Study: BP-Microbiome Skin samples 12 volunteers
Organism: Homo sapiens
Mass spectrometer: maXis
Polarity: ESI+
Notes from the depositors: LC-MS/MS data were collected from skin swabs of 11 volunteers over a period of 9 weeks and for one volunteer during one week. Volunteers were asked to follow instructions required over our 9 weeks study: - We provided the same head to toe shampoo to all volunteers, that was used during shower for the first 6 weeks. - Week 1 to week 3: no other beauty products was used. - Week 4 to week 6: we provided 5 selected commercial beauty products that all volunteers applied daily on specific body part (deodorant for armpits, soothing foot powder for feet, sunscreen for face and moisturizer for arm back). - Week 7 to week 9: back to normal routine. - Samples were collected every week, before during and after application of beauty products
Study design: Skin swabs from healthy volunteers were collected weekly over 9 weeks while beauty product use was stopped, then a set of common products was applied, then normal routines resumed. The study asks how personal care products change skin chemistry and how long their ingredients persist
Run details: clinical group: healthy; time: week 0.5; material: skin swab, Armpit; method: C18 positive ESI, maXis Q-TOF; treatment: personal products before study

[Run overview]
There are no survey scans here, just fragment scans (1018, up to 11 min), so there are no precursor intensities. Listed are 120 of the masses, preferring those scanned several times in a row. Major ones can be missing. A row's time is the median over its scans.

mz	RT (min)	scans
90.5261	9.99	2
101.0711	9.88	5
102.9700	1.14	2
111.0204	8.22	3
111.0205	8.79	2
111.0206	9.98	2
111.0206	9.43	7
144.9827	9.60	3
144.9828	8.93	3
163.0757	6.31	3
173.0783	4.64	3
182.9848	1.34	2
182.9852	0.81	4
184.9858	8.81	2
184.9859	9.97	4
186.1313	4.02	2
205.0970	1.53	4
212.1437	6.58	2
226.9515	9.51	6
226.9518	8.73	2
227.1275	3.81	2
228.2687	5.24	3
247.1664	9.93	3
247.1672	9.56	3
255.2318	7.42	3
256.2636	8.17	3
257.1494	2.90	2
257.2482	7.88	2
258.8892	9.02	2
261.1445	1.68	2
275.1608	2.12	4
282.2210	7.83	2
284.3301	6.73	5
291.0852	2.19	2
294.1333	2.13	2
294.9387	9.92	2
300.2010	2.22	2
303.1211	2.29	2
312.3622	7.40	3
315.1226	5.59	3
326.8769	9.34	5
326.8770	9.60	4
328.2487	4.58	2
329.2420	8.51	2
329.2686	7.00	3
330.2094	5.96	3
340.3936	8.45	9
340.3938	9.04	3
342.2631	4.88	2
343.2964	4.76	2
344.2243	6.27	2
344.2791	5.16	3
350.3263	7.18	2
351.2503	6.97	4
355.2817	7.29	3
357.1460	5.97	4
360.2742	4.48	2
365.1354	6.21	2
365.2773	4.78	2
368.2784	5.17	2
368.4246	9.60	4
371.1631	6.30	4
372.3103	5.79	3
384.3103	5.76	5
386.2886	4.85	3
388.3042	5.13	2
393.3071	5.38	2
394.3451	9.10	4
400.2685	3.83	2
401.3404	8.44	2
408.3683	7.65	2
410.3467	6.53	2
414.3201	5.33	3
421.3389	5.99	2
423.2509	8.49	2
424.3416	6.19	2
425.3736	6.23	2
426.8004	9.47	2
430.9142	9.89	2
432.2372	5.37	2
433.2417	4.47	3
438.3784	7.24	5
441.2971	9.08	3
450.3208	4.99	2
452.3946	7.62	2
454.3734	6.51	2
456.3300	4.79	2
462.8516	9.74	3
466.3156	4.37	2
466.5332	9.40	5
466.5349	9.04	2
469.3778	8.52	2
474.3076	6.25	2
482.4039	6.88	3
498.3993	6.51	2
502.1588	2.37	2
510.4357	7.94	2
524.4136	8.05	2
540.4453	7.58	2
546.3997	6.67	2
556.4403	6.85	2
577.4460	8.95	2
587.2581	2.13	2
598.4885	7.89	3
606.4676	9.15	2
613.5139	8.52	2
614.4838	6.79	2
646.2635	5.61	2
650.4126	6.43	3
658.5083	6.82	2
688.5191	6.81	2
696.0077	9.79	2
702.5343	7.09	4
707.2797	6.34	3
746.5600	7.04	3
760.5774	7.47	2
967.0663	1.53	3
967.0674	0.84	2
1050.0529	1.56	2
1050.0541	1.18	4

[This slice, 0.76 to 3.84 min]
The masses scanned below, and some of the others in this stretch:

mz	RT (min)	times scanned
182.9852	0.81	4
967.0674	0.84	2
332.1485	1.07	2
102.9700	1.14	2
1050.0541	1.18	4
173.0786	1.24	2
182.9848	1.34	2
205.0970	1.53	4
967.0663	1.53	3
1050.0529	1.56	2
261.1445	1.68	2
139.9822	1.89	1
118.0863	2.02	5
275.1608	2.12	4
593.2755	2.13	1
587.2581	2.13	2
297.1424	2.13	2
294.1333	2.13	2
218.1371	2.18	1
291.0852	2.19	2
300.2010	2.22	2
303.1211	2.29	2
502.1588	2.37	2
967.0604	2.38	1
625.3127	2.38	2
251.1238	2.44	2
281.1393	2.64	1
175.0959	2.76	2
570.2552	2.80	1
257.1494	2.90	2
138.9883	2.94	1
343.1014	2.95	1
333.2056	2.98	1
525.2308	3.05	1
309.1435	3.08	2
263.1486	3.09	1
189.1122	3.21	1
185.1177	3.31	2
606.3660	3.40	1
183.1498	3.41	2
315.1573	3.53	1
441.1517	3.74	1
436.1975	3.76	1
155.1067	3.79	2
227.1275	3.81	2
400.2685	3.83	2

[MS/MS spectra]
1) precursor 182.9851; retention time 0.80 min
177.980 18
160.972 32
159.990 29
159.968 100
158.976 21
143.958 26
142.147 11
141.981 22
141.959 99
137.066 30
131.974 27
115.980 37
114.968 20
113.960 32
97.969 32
Likely inorganic or metal-containing ion. (p = 0.80)

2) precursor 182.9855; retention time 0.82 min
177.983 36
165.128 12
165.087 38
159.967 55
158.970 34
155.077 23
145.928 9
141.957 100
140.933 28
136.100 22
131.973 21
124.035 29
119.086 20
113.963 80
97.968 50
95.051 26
Likely inorganic or metal-containing ion. This scan alone may not settle the call. (p = 0.78)

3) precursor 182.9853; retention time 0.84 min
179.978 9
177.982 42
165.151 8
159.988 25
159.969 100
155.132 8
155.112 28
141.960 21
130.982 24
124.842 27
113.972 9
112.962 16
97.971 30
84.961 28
Likely inorganic or metal-containing ion. This scan alone may not settle the call. (p = 0.78)

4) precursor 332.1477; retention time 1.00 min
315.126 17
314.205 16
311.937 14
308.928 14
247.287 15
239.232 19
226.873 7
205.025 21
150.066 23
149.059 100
C18H22NO5+; most likely C18H18O5 as [M+NH4]+. No structure assigned. This scan alone may not settle the call. (p = 0.71).
Ranked candidates for C18H18O5 [M+NH4]+:
32% Diethylene glycol dibenzoate, O=C(OCCOCCOC(=O)c1ccccc1)c1ccccc1
68% something else
Peaks:
149.059 C9H9O2+ (C9H13NO3 lost)

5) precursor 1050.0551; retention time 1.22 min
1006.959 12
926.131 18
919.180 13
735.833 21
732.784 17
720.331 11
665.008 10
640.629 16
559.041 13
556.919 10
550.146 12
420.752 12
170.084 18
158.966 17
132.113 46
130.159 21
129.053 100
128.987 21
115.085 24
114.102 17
Low-mass fragments fit 132.113 C5H14N3O+, 130.159 C8H20N+, 115.085 C5H11N2O+.

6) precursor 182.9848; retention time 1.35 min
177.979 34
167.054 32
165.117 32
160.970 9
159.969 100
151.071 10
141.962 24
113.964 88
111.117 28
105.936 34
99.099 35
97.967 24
Likely inorganic or metal-containing ion. This scan alone may not settle the call. (p = 0.78)

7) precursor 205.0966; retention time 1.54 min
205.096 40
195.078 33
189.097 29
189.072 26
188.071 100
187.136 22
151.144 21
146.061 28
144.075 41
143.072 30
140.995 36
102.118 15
C11H13N2O2+; most likely C11H12N2O2 as [M+H]+. No structure assigned.

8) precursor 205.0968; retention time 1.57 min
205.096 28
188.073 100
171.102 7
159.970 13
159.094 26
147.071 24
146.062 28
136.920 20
Best ion formula, uncertain: C11H13N2O2+. This scan alone may not settle the call.

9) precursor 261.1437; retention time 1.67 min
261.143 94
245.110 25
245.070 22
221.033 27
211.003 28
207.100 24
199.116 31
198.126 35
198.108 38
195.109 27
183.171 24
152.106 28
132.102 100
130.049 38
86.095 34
[M+H]+ of C11H20N2O5; a weak lead is gamma-Glutamylleucine, CC(C)CC(NC(=O)CCC(N)C(=O)O)C(=O)O or something close to it.

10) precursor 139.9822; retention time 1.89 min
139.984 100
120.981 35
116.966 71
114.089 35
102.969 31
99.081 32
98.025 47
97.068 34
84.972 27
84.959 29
Likely inorganic or metal-containing ion. This scan alone may not settle the call. (p = 0.77)

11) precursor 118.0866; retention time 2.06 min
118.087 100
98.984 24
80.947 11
The ion is C5H12NO2+.

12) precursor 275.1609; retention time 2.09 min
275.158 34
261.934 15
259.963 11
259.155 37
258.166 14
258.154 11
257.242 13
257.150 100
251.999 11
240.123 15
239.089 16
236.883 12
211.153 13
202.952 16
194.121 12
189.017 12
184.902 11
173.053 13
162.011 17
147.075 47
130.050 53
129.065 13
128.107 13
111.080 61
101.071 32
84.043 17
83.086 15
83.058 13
C12H23N2O5+; most likely C12H22N2O5 as [M+H]+. No structure assigned. (p = 0.89).
Peaks:
83.086 C6H11+ (C6H12N2O5 lost)
84.043 C4H6NO+ (C8H17NO4 lost)
101.071 C4H9N2O+ (C8H14O4 lost)
111.080 C7H11O+ (C5H12N2O4 lost)
128.107 C7H14NO+ (C5H9NO4 lost)
129.065 C5H9N2O2+ (C7H14O3 lost)
130.050 C5H8NO3+ (C7H15NO2 lost)
147.075 C5H11N2O3+ (C7H12O2 lost)
240.123 C12H18NO4+ (H2O + NH3 lost)
257.150 C12H21N2O4+ (H2O lost)
275.158 C12H23N2O5+ (precursor)

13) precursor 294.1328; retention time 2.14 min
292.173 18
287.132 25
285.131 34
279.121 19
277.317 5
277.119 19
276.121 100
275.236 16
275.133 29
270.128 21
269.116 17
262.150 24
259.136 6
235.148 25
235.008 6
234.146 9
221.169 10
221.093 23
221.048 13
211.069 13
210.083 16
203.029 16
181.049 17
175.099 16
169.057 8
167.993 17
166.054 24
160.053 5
Best ion formula, uncertain: C15H20NO5+. This scan alone may not settle the call. Much of the strong signal is not assigned to this ion.

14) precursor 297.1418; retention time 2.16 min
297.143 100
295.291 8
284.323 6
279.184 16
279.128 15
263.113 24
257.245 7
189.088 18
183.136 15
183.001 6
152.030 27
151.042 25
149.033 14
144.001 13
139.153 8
Comes out with scan 12, and together they fit one molecule, C12H22N2O5, as [M+H]+ there and [M+Na]+ here. The ion is then C12H22N2NaO5+.
Peaks:
149.033 C5H6N2NaO2+ (C7H16O3 lost)
152.030 C5H7NNaO3+ (C7H15NO2 lost)
183.001 C4H4N2NaO5+ (C8H18 lost)
183.136 C9H20NaO2+ (C3H2N2O3 lost)
297.143 C12H22N2NaO5+ (precursor)

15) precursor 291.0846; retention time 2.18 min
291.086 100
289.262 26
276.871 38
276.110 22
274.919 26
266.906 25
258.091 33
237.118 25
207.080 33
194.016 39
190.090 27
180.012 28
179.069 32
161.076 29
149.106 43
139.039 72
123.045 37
The ion is C15H15O6+. This scan alone may not settle the call.

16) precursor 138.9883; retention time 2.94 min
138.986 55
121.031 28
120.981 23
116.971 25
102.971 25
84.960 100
Likely inorganic or metal-containing ion. (p = 0.80)

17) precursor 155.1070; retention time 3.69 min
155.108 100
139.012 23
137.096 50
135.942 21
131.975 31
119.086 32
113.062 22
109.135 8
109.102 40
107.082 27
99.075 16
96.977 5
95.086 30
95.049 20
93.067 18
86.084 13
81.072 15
C9H15O2+; most likely C9H14O2 as [M+H]+. No structure assigned.

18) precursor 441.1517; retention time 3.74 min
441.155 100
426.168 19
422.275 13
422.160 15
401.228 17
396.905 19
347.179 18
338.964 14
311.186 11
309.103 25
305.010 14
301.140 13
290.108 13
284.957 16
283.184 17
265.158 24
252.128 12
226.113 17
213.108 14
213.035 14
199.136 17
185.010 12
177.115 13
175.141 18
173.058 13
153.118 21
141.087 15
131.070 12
Best ion formula, uncertain: C22H26NaO8+. This ion alone may not settle the call. Much of the strong signal is not assigned to this ion.

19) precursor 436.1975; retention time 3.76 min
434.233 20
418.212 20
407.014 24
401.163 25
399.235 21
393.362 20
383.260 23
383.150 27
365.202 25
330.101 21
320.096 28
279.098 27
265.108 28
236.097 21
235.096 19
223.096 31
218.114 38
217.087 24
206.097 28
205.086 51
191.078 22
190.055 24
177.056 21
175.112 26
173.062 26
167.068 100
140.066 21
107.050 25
Best ion formula, uncertain: C22H30NO8+. Much of the strong signal is not assigned to this ion.

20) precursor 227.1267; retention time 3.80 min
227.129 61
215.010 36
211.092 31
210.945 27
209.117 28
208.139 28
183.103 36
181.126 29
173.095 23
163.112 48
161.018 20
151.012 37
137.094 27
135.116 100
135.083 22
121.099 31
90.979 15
The ion is C12H19O4+. This scan alone may not settle the call.

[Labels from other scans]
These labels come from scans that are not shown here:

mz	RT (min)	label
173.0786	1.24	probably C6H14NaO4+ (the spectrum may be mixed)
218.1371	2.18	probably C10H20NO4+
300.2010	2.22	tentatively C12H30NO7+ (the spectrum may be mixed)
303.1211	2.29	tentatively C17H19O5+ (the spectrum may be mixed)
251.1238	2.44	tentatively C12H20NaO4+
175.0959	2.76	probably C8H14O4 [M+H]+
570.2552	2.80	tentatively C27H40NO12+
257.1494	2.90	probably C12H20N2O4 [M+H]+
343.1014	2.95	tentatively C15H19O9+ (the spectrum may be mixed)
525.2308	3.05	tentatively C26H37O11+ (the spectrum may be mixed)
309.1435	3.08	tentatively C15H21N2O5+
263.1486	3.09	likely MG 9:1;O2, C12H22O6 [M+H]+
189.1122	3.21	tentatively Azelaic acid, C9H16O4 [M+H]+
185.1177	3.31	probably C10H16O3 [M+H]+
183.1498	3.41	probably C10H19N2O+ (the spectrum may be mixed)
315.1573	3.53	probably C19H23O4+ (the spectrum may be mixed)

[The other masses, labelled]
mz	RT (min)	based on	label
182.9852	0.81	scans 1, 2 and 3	probably an inorganic or metal-containing ion
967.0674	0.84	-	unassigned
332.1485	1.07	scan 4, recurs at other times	probably C18H18O5 [M+NH4]+ (perhaps background, or a peak's tail)
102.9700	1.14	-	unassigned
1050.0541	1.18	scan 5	unassigned
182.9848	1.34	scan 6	probably an inorganic or metal-containing ion
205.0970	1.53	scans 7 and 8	probably C11H12N2O2 [M+H]+
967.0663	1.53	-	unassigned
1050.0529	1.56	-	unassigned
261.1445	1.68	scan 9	tentatively gamma-Glutamylleucine or an isomer, C11H20N2O5 [M+H]+
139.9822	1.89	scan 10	probably an inorganic or metal-containing ion
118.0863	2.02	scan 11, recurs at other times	probably C5H12NO2+ (perhaps background, or a peak's tail)
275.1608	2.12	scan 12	probably C12H22N2O5 [M+H]+
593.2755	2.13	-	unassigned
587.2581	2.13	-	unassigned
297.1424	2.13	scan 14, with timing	probably [M+Na]+ of the molecule that gives 275.1608 (C12H22N2O5)
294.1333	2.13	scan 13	tentatively C15H20NO5+ (the spectrum may be mixed)
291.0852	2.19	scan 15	probably C15H15O6+
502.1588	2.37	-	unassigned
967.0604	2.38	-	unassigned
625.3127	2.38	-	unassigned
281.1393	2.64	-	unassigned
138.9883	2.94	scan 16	probably an inorganic or metal-containing ion
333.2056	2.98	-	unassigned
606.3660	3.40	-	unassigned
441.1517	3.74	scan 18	tentatively C22H26NaO8+ (the spectrum may be mixed)
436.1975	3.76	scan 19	tentatively C22H30NO8+ (the spectrum may be mixed)
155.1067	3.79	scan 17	probably C9H14O2 [M+H]+
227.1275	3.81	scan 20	probably C12H19O4+
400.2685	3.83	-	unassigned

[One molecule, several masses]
- At 2.12 min, 2 masses probably come from one molecule, C12H22N2O5: 275.1608 [M+H]+ and 297.1424 [M+Na]+.